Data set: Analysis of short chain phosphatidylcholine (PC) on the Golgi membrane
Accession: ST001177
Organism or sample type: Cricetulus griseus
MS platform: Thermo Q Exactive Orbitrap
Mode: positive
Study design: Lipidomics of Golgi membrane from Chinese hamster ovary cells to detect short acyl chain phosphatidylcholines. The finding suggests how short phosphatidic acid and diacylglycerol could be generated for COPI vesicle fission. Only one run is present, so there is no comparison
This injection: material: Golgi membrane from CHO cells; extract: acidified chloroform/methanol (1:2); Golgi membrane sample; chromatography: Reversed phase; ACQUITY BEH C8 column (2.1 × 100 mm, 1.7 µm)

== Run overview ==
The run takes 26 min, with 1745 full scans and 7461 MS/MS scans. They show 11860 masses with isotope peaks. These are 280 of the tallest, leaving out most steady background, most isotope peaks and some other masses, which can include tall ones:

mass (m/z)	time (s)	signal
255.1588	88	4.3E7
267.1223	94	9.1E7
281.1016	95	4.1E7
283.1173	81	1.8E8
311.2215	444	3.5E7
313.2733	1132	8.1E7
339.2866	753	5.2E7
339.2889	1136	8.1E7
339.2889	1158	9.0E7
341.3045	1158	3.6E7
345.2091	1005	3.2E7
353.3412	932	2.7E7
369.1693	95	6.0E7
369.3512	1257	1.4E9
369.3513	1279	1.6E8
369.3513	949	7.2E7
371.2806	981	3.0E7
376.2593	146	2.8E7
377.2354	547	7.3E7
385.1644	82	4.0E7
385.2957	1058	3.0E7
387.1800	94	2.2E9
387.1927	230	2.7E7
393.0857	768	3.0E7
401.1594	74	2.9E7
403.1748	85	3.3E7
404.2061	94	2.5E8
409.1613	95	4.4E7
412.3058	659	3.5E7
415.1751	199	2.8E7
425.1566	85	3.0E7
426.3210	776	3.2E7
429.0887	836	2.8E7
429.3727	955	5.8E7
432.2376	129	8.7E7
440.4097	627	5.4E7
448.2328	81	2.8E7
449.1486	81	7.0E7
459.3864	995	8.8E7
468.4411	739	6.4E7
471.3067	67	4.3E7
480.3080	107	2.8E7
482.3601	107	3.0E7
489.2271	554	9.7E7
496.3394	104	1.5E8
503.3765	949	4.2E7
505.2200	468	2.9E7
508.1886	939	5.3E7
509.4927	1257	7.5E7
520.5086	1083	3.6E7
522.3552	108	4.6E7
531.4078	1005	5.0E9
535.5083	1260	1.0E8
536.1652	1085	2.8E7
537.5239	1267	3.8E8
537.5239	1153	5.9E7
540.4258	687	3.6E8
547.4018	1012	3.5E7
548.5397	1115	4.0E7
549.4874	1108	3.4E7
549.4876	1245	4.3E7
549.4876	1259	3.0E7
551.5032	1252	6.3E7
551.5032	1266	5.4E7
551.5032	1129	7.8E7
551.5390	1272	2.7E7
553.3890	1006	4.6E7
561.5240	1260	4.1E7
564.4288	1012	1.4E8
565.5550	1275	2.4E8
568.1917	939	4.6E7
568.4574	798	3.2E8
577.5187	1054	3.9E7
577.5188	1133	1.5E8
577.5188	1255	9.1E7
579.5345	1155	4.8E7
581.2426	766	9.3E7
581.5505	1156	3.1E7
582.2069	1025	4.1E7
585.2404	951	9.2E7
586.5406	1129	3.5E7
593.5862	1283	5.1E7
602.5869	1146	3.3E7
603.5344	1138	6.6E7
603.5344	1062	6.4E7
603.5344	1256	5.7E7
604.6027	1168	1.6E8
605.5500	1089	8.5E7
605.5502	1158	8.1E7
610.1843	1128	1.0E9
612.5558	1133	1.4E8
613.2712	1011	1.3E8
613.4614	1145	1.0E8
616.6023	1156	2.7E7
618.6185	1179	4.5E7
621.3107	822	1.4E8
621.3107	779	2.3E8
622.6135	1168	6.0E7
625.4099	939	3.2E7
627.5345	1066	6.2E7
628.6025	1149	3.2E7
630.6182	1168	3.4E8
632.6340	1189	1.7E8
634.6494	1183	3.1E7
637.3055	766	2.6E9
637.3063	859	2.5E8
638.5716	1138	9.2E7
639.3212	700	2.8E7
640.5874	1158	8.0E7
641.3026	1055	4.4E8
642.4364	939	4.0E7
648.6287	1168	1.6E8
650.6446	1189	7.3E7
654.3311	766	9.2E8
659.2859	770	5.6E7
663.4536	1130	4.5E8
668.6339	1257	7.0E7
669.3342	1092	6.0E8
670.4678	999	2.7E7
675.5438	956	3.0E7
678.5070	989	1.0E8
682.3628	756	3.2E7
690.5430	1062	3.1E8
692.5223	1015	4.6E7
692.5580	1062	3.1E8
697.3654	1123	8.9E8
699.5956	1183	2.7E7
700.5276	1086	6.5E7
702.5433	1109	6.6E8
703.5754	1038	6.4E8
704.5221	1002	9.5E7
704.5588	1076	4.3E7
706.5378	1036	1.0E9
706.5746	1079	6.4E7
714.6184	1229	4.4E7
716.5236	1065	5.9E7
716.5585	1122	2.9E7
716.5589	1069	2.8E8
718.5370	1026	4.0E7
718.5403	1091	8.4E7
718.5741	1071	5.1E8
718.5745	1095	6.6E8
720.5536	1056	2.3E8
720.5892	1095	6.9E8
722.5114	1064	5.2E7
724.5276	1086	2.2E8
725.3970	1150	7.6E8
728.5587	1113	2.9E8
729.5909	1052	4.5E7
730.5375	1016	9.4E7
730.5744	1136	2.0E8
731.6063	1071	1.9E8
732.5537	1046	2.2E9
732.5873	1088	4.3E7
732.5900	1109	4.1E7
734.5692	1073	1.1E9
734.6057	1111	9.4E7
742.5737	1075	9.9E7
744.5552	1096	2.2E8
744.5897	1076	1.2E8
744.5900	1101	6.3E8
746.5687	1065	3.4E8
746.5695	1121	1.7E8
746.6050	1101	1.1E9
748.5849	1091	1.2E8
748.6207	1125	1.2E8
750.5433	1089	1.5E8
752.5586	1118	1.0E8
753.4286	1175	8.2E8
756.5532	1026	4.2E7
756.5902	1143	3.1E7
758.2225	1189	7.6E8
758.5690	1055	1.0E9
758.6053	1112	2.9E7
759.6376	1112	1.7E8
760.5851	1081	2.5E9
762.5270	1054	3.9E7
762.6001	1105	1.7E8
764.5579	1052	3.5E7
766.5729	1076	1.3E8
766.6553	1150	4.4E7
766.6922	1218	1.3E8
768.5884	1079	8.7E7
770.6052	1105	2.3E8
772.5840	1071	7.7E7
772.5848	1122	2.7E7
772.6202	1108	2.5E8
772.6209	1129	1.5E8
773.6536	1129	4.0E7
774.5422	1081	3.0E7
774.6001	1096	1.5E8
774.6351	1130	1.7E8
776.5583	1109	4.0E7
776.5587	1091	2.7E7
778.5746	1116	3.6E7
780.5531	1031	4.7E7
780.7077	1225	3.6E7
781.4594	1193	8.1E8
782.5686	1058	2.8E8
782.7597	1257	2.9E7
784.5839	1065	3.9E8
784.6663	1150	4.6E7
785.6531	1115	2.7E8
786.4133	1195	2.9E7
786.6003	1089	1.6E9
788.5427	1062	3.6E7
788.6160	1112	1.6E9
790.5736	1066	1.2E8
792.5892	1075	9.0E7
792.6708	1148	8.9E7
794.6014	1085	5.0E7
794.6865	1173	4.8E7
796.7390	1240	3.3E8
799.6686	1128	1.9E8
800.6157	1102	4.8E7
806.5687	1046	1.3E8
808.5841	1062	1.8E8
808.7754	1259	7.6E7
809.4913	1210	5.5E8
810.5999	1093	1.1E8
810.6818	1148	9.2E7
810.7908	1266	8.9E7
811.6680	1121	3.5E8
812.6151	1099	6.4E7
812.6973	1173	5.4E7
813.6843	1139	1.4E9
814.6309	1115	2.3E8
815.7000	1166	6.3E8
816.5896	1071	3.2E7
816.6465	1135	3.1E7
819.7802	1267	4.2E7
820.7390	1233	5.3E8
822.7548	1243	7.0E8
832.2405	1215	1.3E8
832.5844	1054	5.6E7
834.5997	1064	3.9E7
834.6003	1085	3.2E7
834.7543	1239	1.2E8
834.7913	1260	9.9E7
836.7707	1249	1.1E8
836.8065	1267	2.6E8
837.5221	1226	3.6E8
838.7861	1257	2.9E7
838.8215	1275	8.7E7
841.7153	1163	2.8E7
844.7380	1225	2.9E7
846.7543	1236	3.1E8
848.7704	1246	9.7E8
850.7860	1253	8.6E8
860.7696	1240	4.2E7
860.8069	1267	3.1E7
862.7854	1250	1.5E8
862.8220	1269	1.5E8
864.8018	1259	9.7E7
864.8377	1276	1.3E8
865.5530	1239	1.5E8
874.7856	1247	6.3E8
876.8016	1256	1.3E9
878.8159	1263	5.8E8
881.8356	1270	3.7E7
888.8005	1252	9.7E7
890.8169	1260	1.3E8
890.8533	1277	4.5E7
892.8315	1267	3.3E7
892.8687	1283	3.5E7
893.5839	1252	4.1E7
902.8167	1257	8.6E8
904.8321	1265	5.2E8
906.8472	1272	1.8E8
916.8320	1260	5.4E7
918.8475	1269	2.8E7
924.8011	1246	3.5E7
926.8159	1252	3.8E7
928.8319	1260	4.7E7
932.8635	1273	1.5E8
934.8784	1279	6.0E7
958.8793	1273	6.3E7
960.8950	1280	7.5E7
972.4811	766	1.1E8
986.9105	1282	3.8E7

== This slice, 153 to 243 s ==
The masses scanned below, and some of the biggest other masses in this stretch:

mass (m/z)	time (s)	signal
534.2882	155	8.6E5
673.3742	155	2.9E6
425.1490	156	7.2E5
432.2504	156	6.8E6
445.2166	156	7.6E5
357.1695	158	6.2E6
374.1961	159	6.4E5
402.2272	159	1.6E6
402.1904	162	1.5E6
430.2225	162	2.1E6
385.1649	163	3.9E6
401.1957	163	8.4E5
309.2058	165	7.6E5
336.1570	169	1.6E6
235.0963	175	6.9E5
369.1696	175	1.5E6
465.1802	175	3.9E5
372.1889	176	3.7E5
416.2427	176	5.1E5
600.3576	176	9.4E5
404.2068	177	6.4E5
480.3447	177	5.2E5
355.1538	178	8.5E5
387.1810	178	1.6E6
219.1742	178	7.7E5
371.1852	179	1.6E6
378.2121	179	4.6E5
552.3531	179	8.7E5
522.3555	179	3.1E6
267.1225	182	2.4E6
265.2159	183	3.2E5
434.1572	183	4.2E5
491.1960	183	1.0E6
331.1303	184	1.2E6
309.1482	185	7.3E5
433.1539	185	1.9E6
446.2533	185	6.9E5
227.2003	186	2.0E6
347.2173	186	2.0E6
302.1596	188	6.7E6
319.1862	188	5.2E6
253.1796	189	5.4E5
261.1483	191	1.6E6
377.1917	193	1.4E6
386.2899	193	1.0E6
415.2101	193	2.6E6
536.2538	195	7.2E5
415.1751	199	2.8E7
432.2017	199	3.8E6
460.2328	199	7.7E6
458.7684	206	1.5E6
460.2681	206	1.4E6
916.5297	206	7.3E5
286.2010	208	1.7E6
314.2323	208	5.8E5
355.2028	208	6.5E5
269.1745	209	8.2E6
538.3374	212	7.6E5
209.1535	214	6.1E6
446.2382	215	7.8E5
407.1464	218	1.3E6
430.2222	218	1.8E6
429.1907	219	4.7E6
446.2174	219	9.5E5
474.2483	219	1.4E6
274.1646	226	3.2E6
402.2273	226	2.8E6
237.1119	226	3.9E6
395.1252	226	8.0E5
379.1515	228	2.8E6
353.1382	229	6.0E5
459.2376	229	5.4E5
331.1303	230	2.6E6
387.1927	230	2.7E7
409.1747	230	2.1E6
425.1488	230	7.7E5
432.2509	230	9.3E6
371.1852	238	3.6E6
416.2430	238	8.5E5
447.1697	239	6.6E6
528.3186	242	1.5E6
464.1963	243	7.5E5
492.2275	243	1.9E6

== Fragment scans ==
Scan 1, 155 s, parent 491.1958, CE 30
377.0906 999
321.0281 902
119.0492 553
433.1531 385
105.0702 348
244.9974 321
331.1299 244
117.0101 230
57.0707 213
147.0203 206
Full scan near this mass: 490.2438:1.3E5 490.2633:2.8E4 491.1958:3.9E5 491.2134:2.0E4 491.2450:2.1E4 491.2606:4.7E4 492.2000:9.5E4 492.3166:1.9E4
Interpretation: Low-mass fragments fit 105.0702 C8H9+. No formula scored well. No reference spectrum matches.

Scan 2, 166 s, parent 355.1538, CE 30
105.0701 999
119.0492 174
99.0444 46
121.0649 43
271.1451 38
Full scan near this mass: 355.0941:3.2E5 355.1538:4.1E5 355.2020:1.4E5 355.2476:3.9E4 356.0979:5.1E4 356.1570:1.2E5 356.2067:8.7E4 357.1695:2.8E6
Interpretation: Fragments: 119.0492 C8H7O+, 105.0701 C8H9+, 99.0444 C5H7O2+. C21H23O5+; most likely C21H22O5 as [M+H]+. No structure assigned. The spectrum may be mixed.
Possible structures for C21H22O5 [M+H]+ (probability):
  0.13 Cc1ccc(C(=O)OC2COC3COC(c4ccccc4)OC3C2)cc1
  0.11 Cc1ccc(C2OCC3OC4OC(c5ccc(C)cc5)OC4C3O2)cc1 (in silico)
  0.03 Cc1ccc(C(=O)OC2COC3C(OCc4ccccc4)COC23)cc1
  0.73 something else

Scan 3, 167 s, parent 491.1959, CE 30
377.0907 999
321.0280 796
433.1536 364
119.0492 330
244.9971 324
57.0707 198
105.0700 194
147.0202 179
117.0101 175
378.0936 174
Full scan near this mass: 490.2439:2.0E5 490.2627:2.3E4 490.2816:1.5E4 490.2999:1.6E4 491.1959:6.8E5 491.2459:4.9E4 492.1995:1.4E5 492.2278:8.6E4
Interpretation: Low-mass fragments fit 105.0700 C8H9+. No formula scored well. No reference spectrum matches.

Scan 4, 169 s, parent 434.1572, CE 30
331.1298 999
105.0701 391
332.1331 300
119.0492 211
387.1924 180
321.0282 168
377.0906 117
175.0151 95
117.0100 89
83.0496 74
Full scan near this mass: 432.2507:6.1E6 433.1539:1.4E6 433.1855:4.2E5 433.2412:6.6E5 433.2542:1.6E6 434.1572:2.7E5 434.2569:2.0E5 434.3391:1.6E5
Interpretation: Low-mass fragments fit 105.0701 C8H9+, 83.0496 C5H7O+. No formula scored well. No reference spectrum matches. The spectrum may be mixed.

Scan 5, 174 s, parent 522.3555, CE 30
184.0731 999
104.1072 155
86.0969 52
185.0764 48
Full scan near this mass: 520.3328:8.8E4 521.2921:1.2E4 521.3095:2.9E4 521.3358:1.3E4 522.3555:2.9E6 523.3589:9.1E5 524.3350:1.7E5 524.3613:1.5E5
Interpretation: Fragments: 184.0731 C5H15NO4P+, 104.1072 C5H14NO+, 86.0969 C5H12N+. [M+H]+ of LPC 18:1, C26H52NO7P (rule-based lipid annotation).

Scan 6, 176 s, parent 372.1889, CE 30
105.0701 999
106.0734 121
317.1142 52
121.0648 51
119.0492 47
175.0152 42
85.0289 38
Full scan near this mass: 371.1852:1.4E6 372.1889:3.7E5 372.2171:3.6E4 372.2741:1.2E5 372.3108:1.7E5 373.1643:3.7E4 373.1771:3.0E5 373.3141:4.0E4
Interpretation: Low-mass fragments fit 121.0648 C8H9O+, 105.0701 C8H9+. Formula candidates: C18H27N3NaO4+, score 0.09. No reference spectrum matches.

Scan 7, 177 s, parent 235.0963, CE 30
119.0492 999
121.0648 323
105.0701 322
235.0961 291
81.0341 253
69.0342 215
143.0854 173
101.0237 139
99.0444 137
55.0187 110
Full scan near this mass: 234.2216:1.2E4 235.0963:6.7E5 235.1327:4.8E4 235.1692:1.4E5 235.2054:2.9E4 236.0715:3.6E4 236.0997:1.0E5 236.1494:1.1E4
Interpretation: Ion formula C13H15O4+; adduct and structure open.

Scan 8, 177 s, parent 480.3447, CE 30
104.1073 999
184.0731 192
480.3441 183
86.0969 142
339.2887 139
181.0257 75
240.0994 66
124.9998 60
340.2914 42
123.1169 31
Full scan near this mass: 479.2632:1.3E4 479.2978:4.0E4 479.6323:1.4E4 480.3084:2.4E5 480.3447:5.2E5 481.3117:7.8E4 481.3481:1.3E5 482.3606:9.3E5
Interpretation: Fragments: 184.0731 C5H15NO4P+, 104.1073 C5H14NO+. C24H51NO6P+; most likely C24H50NO6P as [M+H]+. No structure assigned. Likely class: Glycerophospholipids.

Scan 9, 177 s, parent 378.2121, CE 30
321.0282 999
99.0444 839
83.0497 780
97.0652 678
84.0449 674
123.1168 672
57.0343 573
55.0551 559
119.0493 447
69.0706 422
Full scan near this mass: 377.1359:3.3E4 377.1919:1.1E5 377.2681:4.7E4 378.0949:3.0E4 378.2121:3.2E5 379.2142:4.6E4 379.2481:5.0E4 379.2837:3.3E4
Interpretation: Low-mass fragments fit 99.0444 C5H7O2+, 97.0652 C6H9O+, 84.0449 C4H6NO+, 83.0497 C5H7O+, 69.0706 C5H9+. Possible markers: 84.0449 (glutamate or glutamine fragment). No formula scored well. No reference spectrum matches.

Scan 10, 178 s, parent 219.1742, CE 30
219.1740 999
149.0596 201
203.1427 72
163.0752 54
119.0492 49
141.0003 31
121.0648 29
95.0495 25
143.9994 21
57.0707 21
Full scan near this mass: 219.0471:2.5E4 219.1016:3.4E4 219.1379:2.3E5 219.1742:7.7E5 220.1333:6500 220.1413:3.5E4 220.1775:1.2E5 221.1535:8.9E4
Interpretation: Fragments: 203.1427 C14H19O+, 119.0492 C8H7O+. C15H23O+; most likely C15H22O as [M+H]+. No structure assigned.

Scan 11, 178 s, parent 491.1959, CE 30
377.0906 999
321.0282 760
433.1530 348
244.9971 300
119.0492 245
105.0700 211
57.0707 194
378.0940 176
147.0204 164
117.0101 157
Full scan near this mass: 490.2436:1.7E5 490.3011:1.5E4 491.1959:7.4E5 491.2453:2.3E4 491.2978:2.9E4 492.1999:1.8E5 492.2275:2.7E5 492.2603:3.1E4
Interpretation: Low-mass fragments fit 105.0700 C8H9+. No formula scored well. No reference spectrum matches.

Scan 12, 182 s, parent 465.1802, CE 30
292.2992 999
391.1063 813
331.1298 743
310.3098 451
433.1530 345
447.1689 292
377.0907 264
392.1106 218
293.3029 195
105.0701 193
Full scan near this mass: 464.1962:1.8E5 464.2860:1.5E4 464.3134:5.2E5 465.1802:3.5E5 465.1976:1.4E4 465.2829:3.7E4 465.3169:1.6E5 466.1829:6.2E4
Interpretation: Low-mass fragments fit 105.0701 C8H9+. No formula scored well. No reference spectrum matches.

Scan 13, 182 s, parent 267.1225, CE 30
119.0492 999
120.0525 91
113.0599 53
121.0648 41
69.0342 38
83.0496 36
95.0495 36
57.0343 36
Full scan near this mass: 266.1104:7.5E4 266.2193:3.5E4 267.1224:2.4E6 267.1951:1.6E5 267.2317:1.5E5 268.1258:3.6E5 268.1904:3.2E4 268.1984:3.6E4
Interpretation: Peaks explained: 121.0648 C8H9O+, 119.0492 C8H7O+, 113.0599 C6H9O2+. Ion formula C14H19O5+; adduct and structure open.

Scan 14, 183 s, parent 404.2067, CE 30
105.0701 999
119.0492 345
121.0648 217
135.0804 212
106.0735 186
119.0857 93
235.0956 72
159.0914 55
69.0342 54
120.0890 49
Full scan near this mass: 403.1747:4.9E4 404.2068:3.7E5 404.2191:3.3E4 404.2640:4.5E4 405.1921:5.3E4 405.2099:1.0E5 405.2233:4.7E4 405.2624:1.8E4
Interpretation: Peaks explained: 119.0492 C8H7O+, 105.0701 C8H9+. C22H30NO6+; most likely C22H26O6 as [M+NH4]+. No structure assigned.
Possible structures for C22H26O6 [M+NH4]+ (probability):
  0.34 Cc1ccc(C2OC3COC(c4ccc(C)cc4)OC3C(C(O)CO)O2)cc1
  0.11 Cc1ccc(C2OCC(C3OC(c4ccc(C)cc4)OC3C(O)CO)O2)cc1
  0.10 Cc1ccc(C2OCC(C(O)C(O)C3COC(c4ccc(C)cc4)O3)O2)cc1
  0.07 Cc1ccc(COC2OC3COC(c4ccc(C)cc4)OC3C(O)C2O)cc1
  0.05 CC1(c2ccccc2)OC2COC(C)(c3ccccc3)OC2C(C(O)CO)O1
  0.33 something else

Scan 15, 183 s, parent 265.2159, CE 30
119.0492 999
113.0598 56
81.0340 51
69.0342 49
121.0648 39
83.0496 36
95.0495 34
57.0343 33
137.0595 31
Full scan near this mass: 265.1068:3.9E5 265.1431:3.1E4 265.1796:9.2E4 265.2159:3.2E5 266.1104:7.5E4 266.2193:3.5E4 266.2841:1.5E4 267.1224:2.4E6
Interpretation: Fragments: 119.0492 C8H7O+, 113.0598 C6H9O2+, 81.0340 C5H5O+. Ion formula probably C17H29O2+. The spectrum may be mixed.
Possible structures for C17H28O2 [M+H]+ (probability):
  0.25 3,7,11-Trimethyl-2,6,10-dodecatrienyl acetate, CC(=O)OCC=C(C)CCC=C(C)CCC=C(C)C
  0.05 Guaiol acetate, CC(=O)OC(C)(C)C1CCC(C)C2=C(C1)C(C)CC2
  0.70 something else

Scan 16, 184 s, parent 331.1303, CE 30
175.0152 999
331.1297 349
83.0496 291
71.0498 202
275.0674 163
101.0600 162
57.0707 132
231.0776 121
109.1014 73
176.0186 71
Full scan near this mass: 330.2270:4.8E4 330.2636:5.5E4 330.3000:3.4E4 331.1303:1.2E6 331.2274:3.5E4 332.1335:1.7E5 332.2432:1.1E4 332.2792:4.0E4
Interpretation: Mass differences fit C4H8 to 275.0674. Ion formula probably C20H20NaO3+. Another ion of the same compound would help confirm this.

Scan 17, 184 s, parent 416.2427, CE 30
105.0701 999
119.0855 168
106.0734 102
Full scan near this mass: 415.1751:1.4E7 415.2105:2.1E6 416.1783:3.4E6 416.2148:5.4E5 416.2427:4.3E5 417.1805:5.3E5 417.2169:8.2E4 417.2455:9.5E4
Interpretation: Assigned ions: 119.0855 C9H11+, 105.0701 C8H9+. C24H34NO5+; most likely C24H30O5 as [M+NH4]+. No structure assigned. The spectrum may be mixed.

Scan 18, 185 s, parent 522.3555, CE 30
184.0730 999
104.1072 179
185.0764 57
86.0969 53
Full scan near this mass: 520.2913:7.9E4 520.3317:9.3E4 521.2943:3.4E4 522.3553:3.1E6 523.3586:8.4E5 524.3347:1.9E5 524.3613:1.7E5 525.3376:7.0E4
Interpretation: Assigned product ions: 184.0730 C5H15NO4P+, 104.1072 C5H14NO+, 86.0969 C5H12N+. [M+H]+ of LPC 18:1, C26H52NO7P (rule-based lipid annotation). The chain is known only by its carbons and double bonds.

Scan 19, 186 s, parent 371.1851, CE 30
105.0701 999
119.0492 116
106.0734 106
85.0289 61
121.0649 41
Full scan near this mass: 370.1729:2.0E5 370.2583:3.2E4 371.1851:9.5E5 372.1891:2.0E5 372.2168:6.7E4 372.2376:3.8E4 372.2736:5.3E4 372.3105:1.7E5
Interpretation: Fragment formulas: 119.0492 C8H7O+, 105.0701 C8H9+. C22H27O5+; most likely C22H26O5 as [M+H]+. No structure assigned.

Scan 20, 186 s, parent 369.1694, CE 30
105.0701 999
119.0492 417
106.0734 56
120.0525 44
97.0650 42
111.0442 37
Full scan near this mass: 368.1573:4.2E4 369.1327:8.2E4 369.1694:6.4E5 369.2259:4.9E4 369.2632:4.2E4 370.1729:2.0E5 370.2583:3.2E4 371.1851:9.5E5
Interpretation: Assigned ions: 119.0492 C8H7O+, 105.0701 C8H9+, 97.0650 C6H9O+. Ion formula C22H25O5+; adduct and structure open.

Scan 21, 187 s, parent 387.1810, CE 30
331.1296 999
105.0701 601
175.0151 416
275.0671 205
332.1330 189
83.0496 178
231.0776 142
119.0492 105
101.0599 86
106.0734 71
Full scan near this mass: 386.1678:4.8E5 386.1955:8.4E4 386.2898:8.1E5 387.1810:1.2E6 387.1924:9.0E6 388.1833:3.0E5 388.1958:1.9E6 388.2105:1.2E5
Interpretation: Ion formula probably C22H27O6+. This scan alone may not settle the call. The spectrum may be mixed.

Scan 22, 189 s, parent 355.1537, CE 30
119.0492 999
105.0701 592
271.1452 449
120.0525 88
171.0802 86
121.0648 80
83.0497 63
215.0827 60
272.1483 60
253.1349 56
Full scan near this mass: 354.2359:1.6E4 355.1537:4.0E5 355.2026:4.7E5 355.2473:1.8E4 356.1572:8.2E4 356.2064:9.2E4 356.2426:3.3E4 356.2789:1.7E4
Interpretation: Peaks explained: 171.0802 C12H11O+, 121.0648 C8H9O+, 119.0492 C8H7O+, 105.0701 C8H9+. Ion formula probably C21H23O5+. May be an in-source fragment. The spectrum may be mixed.

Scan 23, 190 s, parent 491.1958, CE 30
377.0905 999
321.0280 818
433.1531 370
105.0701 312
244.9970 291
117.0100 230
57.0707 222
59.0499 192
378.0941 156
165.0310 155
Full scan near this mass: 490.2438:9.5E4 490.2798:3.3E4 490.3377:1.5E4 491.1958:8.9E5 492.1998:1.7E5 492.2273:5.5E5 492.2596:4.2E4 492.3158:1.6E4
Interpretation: Low-mass fragments fit 105.0701 C8H9+. No formula scored well. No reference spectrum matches.

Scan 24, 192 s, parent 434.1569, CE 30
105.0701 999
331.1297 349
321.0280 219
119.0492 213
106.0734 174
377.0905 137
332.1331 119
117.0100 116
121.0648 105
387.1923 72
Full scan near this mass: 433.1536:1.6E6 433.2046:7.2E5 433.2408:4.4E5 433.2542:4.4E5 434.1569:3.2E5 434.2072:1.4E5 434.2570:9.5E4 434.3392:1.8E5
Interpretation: Low-mass fragments fit 121.0648 C8H9O+, 105.0701 C8H9+. No formula scored well. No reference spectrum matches. The spectrum may be mixed.

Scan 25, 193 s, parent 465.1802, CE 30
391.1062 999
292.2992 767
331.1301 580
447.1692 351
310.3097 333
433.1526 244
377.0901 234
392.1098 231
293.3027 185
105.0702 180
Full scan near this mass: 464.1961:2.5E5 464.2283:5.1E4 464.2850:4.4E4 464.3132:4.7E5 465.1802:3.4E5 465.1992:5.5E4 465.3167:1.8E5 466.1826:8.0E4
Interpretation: Low-mass fragments fit 105.0702 C8H9+. No formula scored well. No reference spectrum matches.

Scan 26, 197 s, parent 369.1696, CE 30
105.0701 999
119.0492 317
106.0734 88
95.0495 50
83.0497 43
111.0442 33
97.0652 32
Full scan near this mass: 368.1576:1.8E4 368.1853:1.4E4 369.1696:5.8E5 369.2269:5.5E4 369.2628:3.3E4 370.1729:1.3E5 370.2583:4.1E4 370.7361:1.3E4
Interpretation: Assigned ions: 119.0492 C8H7O+, 105.0701 C8H9+, 95.0495 C6H7O+. Ion formula C22H25O5+; adduct and structure open.

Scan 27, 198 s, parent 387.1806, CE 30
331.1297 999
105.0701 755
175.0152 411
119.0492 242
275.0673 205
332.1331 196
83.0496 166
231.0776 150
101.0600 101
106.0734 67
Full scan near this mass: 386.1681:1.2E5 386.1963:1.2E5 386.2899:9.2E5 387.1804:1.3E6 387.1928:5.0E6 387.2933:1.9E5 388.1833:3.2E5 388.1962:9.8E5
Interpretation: Ion formula probably C22H27O6+. The spectrum may be mixed.

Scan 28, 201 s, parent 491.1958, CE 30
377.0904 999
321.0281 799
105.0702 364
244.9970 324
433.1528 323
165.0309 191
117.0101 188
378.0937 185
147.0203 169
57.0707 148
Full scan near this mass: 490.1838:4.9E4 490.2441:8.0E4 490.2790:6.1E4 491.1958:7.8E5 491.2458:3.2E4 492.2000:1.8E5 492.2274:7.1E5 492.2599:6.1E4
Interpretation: Low-mass fragments fit 105.0702 C8H9+. No formula scored well. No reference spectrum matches.

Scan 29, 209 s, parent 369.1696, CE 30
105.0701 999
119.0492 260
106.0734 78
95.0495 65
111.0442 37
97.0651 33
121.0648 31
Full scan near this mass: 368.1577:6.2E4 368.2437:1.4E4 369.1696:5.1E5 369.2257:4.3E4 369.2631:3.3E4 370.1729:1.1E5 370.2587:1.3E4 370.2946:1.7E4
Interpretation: Fragments: 119.0492 C8H7O+, 105.0701 C8H9+, 95.0495 C6H7O+. Ion formula C22H25O5+; adduct and structure open.

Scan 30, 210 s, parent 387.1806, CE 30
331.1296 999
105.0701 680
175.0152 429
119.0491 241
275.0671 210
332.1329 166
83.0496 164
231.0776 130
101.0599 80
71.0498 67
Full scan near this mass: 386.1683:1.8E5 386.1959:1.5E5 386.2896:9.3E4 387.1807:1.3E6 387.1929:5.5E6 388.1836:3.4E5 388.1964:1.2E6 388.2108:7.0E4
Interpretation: Fragment formulas: 119.0491 C8H7O+, 105.0701 C8H9+. Ion formula probably C22H27O6+. The spectrum may be mixed.

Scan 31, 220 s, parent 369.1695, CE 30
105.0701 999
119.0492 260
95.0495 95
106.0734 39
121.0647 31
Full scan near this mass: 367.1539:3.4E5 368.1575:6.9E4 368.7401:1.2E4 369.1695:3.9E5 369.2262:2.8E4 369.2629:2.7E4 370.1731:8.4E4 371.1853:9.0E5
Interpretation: Fragments: 119.0492 C8H7O+, 105.0701 C8H9+, 95.0495 C6H7O+. Ion formula C22H25O5+; adduct and structure open.

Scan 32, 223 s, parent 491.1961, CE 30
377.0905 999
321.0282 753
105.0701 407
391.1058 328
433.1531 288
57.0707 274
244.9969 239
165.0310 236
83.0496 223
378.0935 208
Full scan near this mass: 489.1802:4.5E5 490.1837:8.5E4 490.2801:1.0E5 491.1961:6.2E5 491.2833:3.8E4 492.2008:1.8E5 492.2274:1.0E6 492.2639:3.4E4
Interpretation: Low-mass fragments fit 105.0701 C8H9+, 83.0496 C5H7O+. No formula scored well. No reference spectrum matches.

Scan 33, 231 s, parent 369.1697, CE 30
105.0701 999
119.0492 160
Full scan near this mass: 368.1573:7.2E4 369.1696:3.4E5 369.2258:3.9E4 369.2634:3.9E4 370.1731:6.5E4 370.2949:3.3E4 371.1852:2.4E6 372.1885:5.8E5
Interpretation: Peaks explained: 119.0492 C8H7O+, 105.0701 C8H9+. Ion formula C22H25O5+; adduct and structure open.

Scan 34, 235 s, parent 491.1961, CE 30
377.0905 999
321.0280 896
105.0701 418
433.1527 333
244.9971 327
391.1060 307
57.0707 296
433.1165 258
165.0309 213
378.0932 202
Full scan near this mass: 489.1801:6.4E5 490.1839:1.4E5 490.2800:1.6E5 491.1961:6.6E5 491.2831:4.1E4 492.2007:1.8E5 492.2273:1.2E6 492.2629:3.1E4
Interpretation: Low-mass fragments fit 105.0701 C8H9+. No formula scored well. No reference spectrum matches.

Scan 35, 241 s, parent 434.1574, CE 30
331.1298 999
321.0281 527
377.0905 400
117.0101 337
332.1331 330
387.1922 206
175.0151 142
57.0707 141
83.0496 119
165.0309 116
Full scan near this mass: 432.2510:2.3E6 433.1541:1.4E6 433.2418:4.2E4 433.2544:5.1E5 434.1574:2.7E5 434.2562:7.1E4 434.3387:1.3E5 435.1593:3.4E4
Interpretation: Low-mass fragments fit 83.0496 C5H7O+. No formula scored well. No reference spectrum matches.

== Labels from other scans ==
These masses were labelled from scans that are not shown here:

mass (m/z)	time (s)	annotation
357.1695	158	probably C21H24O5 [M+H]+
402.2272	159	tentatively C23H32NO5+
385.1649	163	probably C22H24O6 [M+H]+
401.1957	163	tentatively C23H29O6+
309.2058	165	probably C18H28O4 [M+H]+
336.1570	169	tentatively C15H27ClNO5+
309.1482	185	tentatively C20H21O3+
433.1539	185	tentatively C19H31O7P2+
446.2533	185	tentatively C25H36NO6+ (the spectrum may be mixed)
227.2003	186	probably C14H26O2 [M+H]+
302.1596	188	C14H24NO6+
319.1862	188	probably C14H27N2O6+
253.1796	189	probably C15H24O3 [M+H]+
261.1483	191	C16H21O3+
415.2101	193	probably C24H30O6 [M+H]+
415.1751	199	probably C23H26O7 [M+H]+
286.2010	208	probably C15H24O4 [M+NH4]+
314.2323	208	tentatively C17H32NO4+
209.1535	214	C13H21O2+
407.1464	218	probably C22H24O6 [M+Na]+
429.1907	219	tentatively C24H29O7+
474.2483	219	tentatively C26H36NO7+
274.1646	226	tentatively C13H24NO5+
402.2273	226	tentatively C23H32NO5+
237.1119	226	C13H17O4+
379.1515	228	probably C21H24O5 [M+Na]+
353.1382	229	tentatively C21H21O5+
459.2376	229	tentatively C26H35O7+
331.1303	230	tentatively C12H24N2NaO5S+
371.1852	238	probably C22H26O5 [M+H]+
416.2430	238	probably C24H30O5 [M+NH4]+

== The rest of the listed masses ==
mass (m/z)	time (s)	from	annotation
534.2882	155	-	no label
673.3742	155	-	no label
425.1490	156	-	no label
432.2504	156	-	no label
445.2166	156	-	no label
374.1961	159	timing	probably [M+NH4]+ of the molecule that gives 357.1695 (C21H24O5)
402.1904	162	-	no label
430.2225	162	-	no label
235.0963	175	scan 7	C13H15O4+
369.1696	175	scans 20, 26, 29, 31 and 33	C22H25O5+
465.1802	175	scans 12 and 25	no label
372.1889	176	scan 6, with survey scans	probably an isotope peak of 371.1852
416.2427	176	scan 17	probably C24H30O5 [M+NH4]+ (the spectrum may be mixed)
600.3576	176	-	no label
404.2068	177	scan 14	probably C22H26O6 [M+NH4]+
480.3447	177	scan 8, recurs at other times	probably C24H50NO6P [M+H]+ (perhaps background, or a peak's tail)
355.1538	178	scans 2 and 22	probably C21H22O5 [M+H]+ (the spectrum may be mixed)
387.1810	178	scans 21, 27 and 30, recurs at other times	tentatively C22H27O6+ (the spectrum may be mixed) (perhaps background, or a peak's tail)
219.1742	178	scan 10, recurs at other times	probably C15H22O [M+H]+ (perhaps background, or a peak's tail)
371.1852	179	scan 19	probably C22H26O5 [M+H]+
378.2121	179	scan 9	no label
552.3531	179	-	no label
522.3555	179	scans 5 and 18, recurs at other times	LPC 18:1, C26H52NO7P [M+H]+ (perhaps background, or a peak's tail)
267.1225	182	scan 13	C14H19O5+
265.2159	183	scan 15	tentatively C17H29O2+ (the spectrum may be mixed)
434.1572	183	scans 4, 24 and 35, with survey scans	probably an isotope peak of 433.1539
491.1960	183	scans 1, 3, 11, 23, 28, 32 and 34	no label
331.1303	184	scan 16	tentatively C20H20NaO3+
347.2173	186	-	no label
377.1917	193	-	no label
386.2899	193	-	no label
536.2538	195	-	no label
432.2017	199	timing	probably [M+NH4]+ of the molecule that gives 415.1751 (C23H26O7)
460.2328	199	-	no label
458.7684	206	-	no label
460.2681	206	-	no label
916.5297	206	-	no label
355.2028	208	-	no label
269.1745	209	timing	probably [M+H]+ of the molecule that gives 286.2010 (C15H24O4)
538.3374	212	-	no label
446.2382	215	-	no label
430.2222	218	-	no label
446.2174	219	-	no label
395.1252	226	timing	probably [M+K]+ of the molecule that gives 379.1515 (C21H24O5)
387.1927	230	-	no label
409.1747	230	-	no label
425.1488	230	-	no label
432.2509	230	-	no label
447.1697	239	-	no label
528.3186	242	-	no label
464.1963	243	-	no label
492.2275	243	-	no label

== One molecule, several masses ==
- At 158 s, 2 masses probably come from one molecule, C21H24O5: 357.1695 [M+H]+ and 374.1961 [M+NH4]+.
- At 199 s, 2 masses probably come from one molecule, C23H26O7: 415.1751 [M+H]+ and 432.2017 [M+NH4]+.
- At 208 s, 2 masses probably come from one molecule, C15H24O4: 286.2010 [M+NH4]+ and 269.1745 [M+H]+.
- At 228 s, 2 masses probably come from one molecule, C21H24O5: 379.1515 [M+Na]+ and 395.1252 [M+K]+.